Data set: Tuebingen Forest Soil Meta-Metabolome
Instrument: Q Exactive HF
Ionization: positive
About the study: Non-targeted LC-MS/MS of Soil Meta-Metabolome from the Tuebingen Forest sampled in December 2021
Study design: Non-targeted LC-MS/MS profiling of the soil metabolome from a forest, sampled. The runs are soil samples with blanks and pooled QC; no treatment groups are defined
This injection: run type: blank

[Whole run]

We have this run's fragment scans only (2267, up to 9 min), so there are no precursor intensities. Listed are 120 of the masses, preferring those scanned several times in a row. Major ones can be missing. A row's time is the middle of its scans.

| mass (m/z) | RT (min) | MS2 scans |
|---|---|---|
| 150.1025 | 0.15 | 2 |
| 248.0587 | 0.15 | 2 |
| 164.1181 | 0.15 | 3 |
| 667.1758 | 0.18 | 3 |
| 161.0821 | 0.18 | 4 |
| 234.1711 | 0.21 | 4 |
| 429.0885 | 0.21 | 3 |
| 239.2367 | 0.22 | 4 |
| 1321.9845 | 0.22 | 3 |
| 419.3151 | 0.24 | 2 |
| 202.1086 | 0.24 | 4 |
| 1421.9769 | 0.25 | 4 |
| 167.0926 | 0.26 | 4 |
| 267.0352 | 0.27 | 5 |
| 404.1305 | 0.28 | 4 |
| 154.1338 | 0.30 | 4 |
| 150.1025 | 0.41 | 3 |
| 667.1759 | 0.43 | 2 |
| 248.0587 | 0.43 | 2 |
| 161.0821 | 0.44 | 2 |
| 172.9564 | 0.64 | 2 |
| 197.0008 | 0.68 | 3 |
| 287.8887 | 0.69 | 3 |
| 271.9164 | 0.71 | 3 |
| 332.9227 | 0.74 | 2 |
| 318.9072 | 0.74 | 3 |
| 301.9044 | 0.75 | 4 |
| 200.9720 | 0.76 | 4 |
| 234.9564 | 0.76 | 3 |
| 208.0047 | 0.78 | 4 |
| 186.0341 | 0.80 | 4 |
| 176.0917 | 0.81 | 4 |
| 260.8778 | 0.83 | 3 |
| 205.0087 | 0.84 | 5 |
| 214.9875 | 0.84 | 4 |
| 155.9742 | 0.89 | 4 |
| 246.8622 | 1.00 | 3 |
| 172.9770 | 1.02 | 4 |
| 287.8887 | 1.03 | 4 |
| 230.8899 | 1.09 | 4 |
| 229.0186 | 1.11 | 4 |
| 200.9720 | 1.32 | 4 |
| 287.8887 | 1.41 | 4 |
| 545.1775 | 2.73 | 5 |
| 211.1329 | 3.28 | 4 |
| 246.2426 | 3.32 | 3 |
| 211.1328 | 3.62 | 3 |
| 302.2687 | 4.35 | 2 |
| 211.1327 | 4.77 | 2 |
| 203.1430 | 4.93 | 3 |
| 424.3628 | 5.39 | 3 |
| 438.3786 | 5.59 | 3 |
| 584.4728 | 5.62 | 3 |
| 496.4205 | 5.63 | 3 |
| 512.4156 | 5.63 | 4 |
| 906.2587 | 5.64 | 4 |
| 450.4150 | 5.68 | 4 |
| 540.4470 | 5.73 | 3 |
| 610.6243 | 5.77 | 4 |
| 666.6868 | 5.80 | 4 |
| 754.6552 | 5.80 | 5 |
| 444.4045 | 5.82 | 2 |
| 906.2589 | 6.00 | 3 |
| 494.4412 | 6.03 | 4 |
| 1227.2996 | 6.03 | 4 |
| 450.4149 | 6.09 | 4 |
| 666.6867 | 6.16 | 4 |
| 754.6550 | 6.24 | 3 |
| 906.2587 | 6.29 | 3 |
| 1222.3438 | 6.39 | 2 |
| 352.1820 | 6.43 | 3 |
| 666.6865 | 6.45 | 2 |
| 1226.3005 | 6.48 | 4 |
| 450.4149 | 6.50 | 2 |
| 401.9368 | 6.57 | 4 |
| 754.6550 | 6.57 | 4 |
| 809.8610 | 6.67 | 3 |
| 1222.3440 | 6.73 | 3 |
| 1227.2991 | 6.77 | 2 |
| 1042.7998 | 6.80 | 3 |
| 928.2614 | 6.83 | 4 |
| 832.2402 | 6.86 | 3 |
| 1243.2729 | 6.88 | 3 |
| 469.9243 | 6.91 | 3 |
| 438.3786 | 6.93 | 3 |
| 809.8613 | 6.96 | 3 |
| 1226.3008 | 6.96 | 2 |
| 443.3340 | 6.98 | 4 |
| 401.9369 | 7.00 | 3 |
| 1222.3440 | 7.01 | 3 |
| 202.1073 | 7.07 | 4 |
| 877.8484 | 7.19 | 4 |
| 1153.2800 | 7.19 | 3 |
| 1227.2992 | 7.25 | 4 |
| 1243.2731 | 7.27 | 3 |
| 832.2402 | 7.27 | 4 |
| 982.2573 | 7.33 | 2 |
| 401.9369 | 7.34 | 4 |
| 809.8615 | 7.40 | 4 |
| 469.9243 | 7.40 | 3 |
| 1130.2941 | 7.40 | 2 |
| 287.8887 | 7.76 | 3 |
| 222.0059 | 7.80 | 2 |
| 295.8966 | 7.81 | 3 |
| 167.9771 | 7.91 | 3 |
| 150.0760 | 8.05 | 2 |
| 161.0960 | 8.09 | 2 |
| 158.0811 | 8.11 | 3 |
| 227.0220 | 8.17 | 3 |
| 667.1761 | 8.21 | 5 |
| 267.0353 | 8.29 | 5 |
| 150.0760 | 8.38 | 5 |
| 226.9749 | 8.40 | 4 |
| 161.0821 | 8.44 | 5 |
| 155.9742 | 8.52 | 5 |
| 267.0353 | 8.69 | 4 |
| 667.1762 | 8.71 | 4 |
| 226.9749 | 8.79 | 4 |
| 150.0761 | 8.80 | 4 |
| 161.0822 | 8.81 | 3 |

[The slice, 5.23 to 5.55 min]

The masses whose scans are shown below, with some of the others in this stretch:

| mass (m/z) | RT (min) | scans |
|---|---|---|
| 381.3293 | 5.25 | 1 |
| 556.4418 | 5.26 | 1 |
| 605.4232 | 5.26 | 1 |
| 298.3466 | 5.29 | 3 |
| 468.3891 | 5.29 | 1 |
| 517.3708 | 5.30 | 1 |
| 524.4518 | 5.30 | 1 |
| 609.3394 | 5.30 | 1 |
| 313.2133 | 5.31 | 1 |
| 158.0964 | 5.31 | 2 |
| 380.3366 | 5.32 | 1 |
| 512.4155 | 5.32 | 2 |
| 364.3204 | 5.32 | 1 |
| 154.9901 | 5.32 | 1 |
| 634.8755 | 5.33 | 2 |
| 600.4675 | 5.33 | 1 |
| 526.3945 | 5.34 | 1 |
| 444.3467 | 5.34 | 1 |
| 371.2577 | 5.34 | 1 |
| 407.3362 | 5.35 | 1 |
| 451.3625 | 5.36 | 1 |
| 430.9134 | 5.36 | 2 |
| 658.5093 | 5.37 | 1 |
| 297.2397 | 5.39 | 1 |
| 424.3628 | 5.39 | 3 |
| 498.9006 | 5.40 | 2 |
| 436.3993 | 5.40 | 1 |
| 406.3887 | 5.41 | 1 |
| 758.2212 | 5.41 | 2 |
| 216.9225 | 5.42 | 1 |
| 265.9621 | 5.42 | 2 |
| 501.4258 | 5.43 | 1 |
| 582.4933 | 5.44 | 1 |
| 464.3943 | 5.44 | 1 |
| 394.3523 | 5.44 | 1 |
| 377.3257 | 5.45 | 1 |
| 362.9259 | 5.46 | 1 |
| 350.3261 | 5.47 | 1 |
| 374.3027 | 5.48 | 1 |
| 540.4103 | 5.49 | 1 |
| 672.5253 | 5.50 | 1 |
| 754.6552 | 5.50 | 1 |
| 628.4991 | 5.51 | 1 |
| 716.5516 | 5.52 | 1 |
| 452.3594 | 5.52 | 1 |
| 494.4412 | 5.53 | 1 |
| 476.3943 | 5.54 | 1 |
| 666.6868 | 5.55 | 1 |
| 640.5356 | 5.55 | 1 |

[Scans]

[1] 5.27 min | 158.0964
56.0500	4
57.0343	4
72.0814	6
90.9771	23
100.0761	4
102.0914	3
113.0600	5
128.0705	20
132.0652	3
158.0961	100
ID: Small ions: 56.0500 C3H6N+.

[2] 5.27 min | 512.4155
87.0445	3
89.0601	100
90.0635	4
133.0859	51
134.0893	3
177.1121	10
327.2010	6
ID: [M+NH4]+ of C26H54O8; a weak lead is Dodecylheptaglycol, CCCCCCCCCCCCOCCOCCOCCOCCOCCOCCOCCO or something close to it. Class: Organooxygen compounds.
Annotated peaks: 327.2010 C14H31O8+ (loss of C12H27N); 177.1121 C8H17O4+; 133.0859 C6H13O3+; 89.0601 C4H9O2+

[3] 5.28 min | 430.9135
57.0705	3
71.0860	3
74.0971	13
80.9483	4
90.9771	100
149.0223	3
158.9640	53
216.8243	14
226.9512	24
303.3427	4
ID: Reads as salt cluster ion.

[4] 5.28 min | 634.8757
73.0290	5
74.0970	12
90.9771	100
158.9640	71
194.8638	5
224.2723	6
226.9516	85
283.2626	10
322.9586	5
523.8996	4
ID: Reads as salt cluster ion.

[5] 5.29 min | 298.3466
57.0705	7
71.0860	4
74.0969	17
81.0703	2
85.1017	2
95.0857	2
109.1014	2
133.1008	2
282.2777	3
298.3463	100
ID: The ion is C20H44N+.
Possible structures (probability): Ethyl-hexadecyl-dimethylammonium, CCCCCCCCCCCCCCCC[N+](C)(C)CC as [M]+ (0.06); icos-8-ene, CCCCCCCC=CCCCCCCCCCCC as [M+NH4]+ (0.04); not listed (0.90)
Annotated peaks: 298.3463 C20H44N+ precursor; 85.1017 C6H13+; 74.0969 C4H12N+; 71.0860 C5H11+; 57.0705 C4H9+

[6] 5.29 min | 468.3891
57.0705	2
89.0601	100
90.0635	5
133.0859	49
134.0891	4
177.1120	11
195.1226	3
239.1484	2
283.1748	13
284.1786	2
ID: Likely formula C24H50O7 ([M+NH4]+, ion C24H54NO7+). Class: Organooxygen compounds.
Possible structures for C24H50O7 [M+NH4]+ (probability): Hexaethylene glycol monododecyl ether, CCCCCCCCCCCCOCCOCCOCCOCCOCCOCCO (0.15); CCCCCCCCCCC(C)OCCOCCOCCOCCOCCOCCO (in silico) (0.05); CCCCCCCC(CCCC)OCCOCCOCCOCCOCCOCCO (0.04); not listed (0.76)
Annotated peaks: 283.1748 C12H27O7+ (loss of C12H27N)

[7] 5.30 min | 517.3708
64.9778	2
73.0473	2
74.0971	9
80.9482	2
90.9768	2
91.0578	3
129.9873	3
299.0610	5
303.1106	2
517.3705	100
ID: Elutes with scan 2, and together they fit one molecule, C26H54O8, as [M+NH4]+ there and [M+Na]+ here. That would make the ion C26H54NaO8+.

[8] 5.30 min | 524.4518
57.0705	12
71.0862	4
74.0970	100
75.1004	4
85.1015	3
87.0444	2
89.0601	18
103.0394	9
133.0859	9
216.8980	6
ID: Small ions: 133.0859 C6H13O3+, 103.0394 C4H7O3+, 89.0601 C4H9O2+, 74.0970 C4H12N+.

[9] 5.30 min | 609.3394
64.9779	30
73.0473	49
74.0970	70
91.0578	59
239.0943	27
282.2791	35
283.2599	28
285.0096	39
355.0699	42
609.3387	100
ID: Small ions: 74.0970 C4H12N+.

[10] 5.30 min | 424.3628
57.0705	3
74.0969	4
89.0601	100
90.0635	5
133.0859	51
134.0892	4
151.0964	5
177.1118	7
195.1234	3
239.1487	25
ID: [M+NH4]+ of C22H46O6; probably Laureth-5, CCCCCCCCCCCCOCCOCCOCCOCCOCCO or a near isomer. Class: Organooxygen compounds.
Possible structures for C22H46O6 [M+NH4]+ (probability): Laureth-5, CCCCCCCCCCCCOCCOCCOCCOCCOCCO (0.49); CCCCCCCCCCC(C)OCCOCCOCCOCCOCCO (0.17); CCCCCCCCCC(CC)OCCOCCOCCOCCOCCO (0.09); CCCCCCCC(CCCC)OCCOCCOCCOCCOCCO (0.04); not listed (0.21)
Annotated peaks: 239.1487 C10H23O6+ (loss of C12H27N); 151.0964 C6H15O4+

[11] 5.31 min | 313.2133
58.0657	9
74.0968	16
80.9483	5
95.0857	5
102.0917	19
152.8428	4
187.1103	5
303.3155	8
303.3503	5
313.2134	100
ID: Small ions: 102.0917 C5H12NO+, 95.0857 C7H11+, 74.0968 C4H12N+, 58.0657 C3H8N+.

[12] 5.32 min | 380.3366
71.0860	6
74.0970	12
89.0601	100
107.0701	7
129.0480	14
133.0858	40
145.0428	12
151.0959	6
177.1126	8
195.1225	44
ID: [M+NH4]+ of C20H42O5; a weak lead is 3,6,9,12-Tetraoxatetracosan-1-ol, CCCCCCCCCCCCOCCOCCOCCOCCO or something close to it. Class: Organooxygen compounds.
Annotated peaks: 195.1225 C8H19O5+ (loss of C12H27N); 151.0959 C6H15O4+; 107.0701 C4H11O3+; 71.0860 C5H11+

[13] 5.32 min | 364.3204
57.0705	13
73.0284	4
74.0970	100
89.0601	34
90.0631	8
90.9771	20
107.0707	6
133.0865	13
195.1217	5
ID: Tentative composition C23H42NO2+.
Annotated peaks: 74.0970 C4H12N+; 73.0284 C3H5O2+; 57.0705 C4H9+

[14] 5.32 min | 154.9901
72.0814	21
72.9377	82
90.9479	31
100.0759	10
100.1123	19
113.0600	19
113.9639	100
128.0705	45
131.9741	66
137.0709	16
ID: Reads as inorganic or metal-containing ion. This scan alone may not settle the call.

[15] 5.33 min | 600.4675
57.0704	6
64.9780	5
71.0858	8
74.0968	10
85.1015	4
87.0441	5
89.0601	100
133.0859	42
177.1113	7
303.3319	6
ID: The ion is C30H66NO10+. Class: Organooxygen compounds.
Annotated peaks: 133.0859 C6H13O3+; 89.0601 C4H9O2+; 87.0441 C4H7O2+; 85.1015 C6H13+; 71.0858 C5H11+; 57.0704 C4H9+

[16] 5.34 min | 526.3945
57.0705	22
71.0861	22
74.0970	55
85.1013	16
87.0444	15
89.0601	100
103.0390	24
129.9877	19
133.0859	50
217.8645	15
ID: The ion is C26H56NO9+. Class: Carboxylic acids and derivatives.
Annotated peaks: 133.0859 C6H13O3+; 103.0390 C4H7O3+; 89.0601 C4H9O2+; 87.0444 C4H7O2+; 85.1013 C6H13+; 71.0861 C5H11+; 57.0705 C4H9+

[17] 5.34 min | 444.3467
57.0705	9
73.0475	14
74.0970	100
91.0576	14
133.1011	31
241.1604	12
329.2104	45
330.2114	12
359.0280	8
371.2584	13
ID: Likely formula C28H45NO3 ([M+H]+, ion C28H46NO3+).
Possible structures for C28H45NO3 [M+H]+ (probability): CC(C)CNC(=O)CCC(C)C1CCC2C3C(=O)CC4CC(=O)CCC4(C)C3CCC12C (in silico) (0.15); CC1CC2NC(=O)C=CC2(C)C2CCC3(C)C(C(C)CCC(=O)OC(C)(C)C)CCC3C12 (0.03); not listed (0.82)
Annotated peaks: 371.2584 C24H35O3+ (loss of C4H11N); 133.1011 C10H13+; 74.0970 C4H12N+; 57.0705 C4H9+

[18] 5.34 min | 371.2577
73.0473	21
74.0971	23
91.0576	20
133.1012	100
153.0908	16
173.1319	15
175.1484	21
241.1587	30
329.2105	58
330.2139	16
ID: Losses from the precursor: C3H6 to 329.2105. Small ions: 133.1012 C10H13+.

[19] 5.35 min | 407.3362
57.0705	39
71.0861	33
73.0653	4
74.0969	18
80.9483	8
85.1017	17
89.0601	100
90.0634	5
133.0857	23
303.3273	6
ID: Comes out with scan 10, and together they fit one molecule, C22H46O6, as [M+NH4]+ there and [M+H]+ here. [M+H]+ of C22H46O6; probably Laureth-5, CCCCCCCCCCCCOCCOCCOCCOCCOCCO or a near isomer. Class: Organooxygen compounds.
Annotated peaks: 85.1017 C6H13+; 73.0653 C4H9O+; 71.0861 C5H11+; 57.0705 C4H9+

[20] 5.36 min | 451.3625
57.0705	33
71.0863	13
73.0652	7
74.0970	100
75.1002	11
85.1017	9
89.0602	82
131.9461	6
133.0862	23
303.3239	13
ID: Elutes with scan 6, and together they fit one molecule, C24H50O7, as [M+NH4]+ there and [M+H]+ here. The ion is then C24H51O7+.
Annotated peaks: 85.1017 C6H13+; 73.0652 C4H9O+; 71.0863 C5H11+; 57.0705 C4H9+

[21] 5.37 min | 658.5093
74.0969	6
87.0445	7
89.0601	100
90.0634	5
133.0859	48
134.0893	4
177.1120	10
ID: Likely formula C33H68O11 ([M+NH4]+, ion C33H72NO11+). Class: Organooxygen compounds.
Possible structures for C33H68O11 [M+NH4]+ (probability): C13-Alcohol-10-ethoxylate, CCCCCCCCCCCCCOCCOCCOCCOCCOCCOCCOCCOCCOCCOCCO (0.23); CCCCCCCCCCCC(C)OCCOCCOCCOCCOCCOCCOCCOCCOCCOCCO (0.20); CC(C)CCCCCCCCCCOCCOCCOCCOCCOCCOCCOCCOCCOCCOCCO (0.05); not listed (0.52)
Annotated peaks: 177.1120 C8H17O4+; 133.0859 C6H13O3+; 89.0601 C4H9O2+; 87.0445 C4H7O2+

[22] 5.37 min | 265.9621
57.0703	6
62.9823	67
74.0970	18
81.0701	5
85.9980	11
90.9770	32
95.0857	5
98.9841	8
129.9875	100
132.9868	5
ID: Reads as inorganic or metal-containing ion.

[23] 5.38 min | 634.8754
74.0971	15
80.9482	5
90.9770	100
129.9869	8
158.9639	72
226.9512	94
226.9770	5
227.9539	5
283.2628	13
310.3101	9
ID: Reads as salt cluster ion. This scan alone may not settle the call.

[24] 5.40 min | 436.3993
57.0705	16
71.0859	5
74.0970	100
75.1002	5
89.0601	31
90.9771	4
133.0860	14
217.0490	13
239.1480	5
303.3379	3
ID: Tentative composition C24H54NO5+. Class: Organooxygen compounds.
Annotated peaks: 71.0859 C5H11+; 57.0705 C4H9+

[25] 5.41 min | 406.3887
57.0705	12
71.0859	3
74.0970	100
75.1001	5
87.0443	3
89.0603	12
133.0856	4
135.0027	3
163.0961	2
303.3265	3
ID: Tentative composition C23H52NO4+.
Annotated peaks: 57.0705 C4H9+

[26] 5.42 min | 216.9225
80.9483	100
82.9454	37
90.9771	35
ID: Probably not a sample metabolite as such: salt cluster ion, C2O2ClF3Na3+.

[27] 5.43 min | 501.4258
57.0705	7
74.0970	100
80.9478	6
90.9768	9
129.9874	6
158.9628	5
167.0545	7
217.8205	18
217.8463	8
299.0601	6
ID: Small ions: 74.0970 C4H12N+. Candidate ion formulas, none certain: C28H57N2O5+, score 0.27.

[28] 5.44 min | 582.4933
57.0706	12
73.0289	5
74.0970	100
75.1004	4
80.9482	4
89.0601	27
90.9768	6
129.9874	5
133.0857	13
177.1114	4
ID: Tentative composition C31H68NO8+.
Annotated peaks: 73.0289 C3H5O2+; 57.0706 C4H9+

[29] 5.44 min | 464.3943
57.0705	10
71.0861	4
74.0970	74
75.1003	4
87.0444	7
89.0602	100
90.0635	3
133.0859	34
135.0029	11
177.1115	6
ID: Tentative composition C25H54NO6+. Another ion of the same compound would help confirm this.
Annotated peaks: 87.0444 C4H7O2+; 74.0970 C4H12N+; 71.0861 C5H11+; 57.0705 C4H9+

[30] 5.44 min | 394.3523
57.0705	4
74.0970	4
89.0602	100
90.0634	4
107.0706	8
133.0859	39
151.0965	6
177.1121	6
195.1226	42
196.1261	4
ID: Likely formula C21H44O5 ([M+NH4]+, ion C21H48NO5+). Class: Organooxygen compounds.
Possible structures for C21H44O5 [M+NH4]+ (probability): 2-[2-[2-(2-tridecoxyethoxy)ethoxy]ethoxy]ethanol, CCCCCCCCCCCCCOCCOCCOCCOCCO (0.13); 2-[2-[2-(2-tridecan-7-yloxyethoxy)ethoxy]ethoxy]ethanol, CCCCCCC(CCCCCC)OCCOCCOCCOCCO (0.06); CCCCCCCCCCCC(C)OCCOCCOCCOCCO (in silico) (0.04); not listed (0.77)
Annotated peaks: 195.1226 C8H19O5+ (loss of C13H29N); 151.0965 C6H15O4+; 107.0706 C4H11O3+; 57.0705 C4H9+

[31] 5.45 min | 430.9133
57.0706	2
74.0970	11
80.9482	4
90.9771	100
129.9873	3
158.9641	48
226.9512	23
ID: Reads as salt cluster ion.

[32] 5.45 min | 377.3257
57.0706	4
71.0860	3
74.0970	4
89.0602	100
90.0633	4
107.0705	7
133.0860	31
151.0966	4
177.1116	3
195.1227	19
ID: Elutes with scan 30, and together they fit one molecule, C21H44O5, as [M+NH4]+ there and [M+H]+ here. [M+H]+ of C21H44O5; a weak lead is 2-[2-[2-(2-tridecoxyethoxy)ethoxy]ethoxy]ethanol, CCCCCCCCCCCCCOCCOCCOCCOCCO or something close to it. Class: Organooxygen compounds.
Annotated peaks: 195.1227 C8H19O5+ (loss of C13H26); 151.0966 C6H15O4+; 107.0705 C4H11O3+

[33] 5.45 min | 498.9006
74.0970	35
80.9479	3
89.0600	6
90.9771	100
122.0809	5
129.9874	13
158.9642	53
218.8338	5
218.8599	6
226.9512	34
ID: Reads as salt cluster ion.

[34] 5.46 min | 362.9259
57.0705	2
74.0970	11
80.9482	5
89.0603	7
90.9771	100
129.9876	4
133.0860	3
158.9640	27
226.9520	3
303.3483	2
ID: Reads as salt cluster ion.

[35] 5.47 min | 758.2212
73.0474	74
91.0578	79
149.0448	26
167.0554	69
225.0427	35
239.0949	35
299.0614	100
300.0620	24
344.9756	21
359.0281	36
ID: Reads as siloxane background ion.

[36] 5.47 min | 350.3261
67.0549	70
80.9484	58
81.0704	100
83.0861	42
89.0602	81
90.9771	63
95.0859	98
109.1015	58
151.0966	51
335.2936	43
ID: Tentative composition C19H44NO4+. The call may need more than this one scan.
Annotated peaks: 151.0966 C6H15O4+ (loss of C13H29N); 109.1015 C8H13+; 95.0859 C7H11+; 83.0861 C6H11+; 81.0704 C6H9+; 67.0549 C5H7+

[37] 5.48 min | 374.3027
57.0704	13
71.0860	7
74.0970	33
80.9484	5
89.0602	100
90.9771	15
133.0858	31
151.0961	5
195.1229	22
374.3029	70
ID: Small ions: 133.0858 C6H13O3+, 89.0602 C4H9O2+, 74.0970 C4H12N+, 71.0860 C5H11+, 57.0704 C4H9+.

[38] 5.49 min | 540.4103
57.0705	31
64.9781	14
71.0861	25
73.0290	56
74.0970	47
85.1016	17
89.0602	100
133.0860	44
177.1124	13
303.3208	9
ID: The ion is C27H58NO9+.
Annotated peaks: 177.1124 C8H17O4+; 133.0860 C6H13O3+; 89.0602 C4H9O2+; 85.1016 C6H13+; 73.0290 C3H5O2+; 71.0861 C5H11+; 57.0705 C4H9+

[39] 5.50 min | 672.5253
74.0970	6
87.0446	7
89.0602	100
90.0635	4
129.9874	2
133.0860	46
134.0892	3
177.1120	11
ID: [M+NH4]+ of C34H70O11; probably CCCCCCCCCCCCCCOCCOCCOCCOCCOCCOCCOCCOCCOCCOCCO or a near isomer. Class: Organooxygen compounds.
Annotated peaks: 177.1120 C8H17O4+; 133.0860 C6H13O3+; 89.0602 C4H9O2+; 87.0446 C4H7O2+

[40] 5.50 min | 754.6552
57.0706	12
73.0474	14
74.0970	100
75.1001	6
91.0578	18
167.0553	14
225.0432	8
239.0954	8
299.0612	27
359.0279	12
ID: Small ions: 74.0970 C4H12N+.

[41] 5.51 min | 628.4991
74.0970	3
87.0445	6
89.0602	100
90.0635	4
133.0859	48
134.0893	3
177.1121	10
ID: [M+NH4]+ of C32H66O10; a weak lead is CCCCCCCCCCCCCCOCCOCCOCCOCCOCCOCCOCCOCCOCCO or something close to it. Class: Organooxygen compounds.
Annotated peaks: 177.1121 C8H17O4+; 133.0859 C6H13O3+; 89.0602 C4H9O2+; 87.0445 C4H7O2+

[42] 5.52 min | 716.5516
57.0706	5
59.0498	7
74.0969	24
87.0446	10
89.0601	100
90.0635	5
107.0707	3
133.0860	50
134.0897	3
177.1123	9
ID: The ion is C36H78NO12+. Class: Organooxygen compounds.
Annotated peaks: 177.1123 C8H17O4+; 133.0860 C6H13O3+; 89.0601 C4H9O2+; 87.0446 C4H7O2+; 59.0498 C3H7O+; 57.0706 C4H9+

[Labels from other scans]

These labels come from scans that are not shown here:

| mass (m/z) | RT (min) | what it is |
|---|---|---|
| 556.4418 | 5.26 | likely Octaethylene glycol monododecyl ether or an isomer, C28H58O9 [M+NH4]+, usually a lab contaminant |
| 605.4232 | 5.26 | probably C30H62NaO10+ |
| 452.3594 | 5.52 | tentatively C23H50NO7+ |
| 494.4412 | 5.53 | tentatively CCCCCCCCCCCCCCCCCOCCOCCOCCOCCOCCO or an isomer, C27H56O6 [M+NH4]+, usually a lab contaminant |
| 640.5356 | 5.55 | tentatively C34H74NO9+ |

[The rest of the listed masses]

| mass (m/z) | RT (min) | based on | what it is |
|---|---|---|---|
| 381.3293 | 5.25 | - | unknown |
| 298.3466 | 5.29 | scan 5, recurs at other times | C20H44N+ (perhaps background, or a peak's tail) |
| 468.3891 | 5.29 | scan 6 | probably C24H50O7 [M+NH4]+, in a PEG-type series, so probably a contaminant |
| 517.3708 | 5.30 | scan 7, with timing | probably [M+Na]+ of the molecule that gives 512.4155 (tentatively Dodecylheptaglycol or an isomer), usually a lab contaminant |
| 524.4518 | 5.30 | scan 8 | unknown |
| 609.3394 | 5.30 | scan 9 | unknown |
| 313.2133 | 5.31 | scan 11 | unknown |
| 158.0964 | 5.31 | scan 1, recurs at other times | unknown (perhaps background, or a peak's tail) |
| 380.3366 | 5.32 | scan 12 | tentatively 3,6,9,12-Tetraoxatetracosan-1-ol or an isomer, C20H42O5 [M+NH4]+, usually a lab contaminant |
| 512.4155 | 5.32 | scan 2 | tentatively Dodecylheptaglycol or an isomer, C26H54O8 [M+NH4]+, usually a lab contaminant |
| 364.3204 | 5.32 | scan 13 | tentatively C23H42NO2+ |
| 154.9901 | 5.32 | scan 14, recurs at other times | probably an inorganic or metal-containing ion (perhaps background, or a peak's tail) |
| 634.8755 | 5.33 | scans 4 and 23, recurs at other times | probably a salt cluster ion (perhaps background, or a peak's tail) |
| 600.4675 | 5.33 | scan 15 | C30H66NO10+, in a PEG-type series, so probably a contaminant |
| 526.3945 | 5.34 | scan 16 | C26H56NO9+ |
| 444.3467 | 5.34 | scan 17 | probably C28H45NO3 [M+H]+ |
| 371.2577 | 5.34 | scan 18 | unknown |
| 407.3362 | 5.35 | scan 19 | likely Laureth-5 or an isomer, C22H46O6 [M+H]+, usually a lab contaminant |
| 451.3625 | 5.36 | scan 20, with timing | probably [M+H]+ of the molecule that gives 468.3891 (C24H50O7), in a PEG-type series, so probably a contaminant |
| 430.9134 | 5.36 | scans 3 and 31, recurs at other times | probably a salt cluster ion (perhaps background, or a peak's tail) |
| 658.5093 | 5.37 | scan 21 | probably C33H68O11 [M+NH4]+ |
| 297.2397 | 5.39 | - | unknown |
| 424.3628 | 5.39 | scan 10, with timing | probably [M+NH4]+ of the molecule that gives 407.3362 (likely Laureth-5 or an isomer), usually a lab contaminant |
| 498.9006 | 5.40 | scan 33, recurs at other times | probably a salt cluster ion (perhaps background, or a peak's tail) |
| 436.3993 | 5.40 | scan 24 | tentatively C24H54NO5+ |
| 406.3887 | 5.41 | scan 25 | tentatively C23H52NO4+ |
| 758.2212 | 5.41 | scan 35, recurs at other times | probably a siloxane background ion (perhaps background, or a peak's tail) |
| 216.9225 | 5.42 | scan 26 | probably a salt cluster ion |
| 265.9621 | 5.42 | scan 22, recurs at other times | probably an inorganic or metal-containing ion (perhaps background, or a peak's tail) |
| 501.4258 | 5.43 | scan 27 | unknown |
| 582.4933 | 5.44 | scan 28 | tentatively C31H68NO8+ |
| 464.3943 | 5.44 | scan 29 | tentatively C25H54NO6+ |
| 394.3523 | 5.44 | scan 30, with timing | probably [M+NH4]+ of the molecule that gives 377.3257 (C21H44O5), usually a lab contaminant |
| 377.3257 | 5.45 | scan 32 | tentatively 2-[2-[2-(2-tridecoxyethoxy)ethoxy]ethoxy]ethanol or an isomer, C21H44O5 [M+H]+, usually a lab contaminant |
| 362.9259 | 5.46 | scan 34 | probably a salt cluster ion |
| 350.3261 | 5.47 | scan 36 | tentatively C19H44NO4+ |
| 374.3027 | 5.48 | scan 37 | unknown |
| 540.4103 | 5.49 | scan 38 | C27H58NO9+ |
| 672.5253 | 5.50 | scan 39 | likely CCCCCCCCCCCCCCOCCOCCOCCOCCOCCOCCOCCOCCOCCOCCO or an isomer, C34H70O11 [M+NH4]+, usually a lab contaminant |
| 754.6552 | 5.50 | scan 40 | unknown |
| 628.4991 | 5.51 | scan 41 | tentatively CCCCCCCCCCCCCCOCCOCCOCCOCCOCCOCCOCCOCCOCCO or an isomer, C32H66O10 [M+NH4]+, usually a lab contaminant |
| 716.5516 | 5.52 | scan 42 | C36H78NO12+, in a PEG-type series, so probably a contaminant |
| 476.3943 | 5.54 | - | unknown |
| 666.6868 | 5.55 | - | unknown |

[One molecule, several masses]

- At 5.29 min, 2 masses probably come from one molecule, C24H50O7, in a PEG-type series, so probably a contaminant: 468.3891 [M+NH4]+ and 451.3625 [M+H]+.
- At 5.32 min, 2 masses probably come from one molecule, tentatively Dodecylheptaglycol or an isomer (C26H54O8), usually a lab contaminant: 512.4155 [M+NH4]+ and 517.3708 [M+Na]+.
- At 5.35 min, 2 masses probably come from one molecule, likely Laureth-5 or an isomer (C22H46O6), usually a lab contaminant: 407.3362 [M+H]+ and 424.3628 [M+NH4]+.
- At 5.45 min, 2 masses probably come from one molecule, tentatively 2-[2-[2-(2-tridecoxyethoxy)ethoxy]ethoxy]ethanol or an isomer (C21H44O5), usually a lab contaminant: 377.3257 [M+H]+ and 394.3523 [M+NH4]+.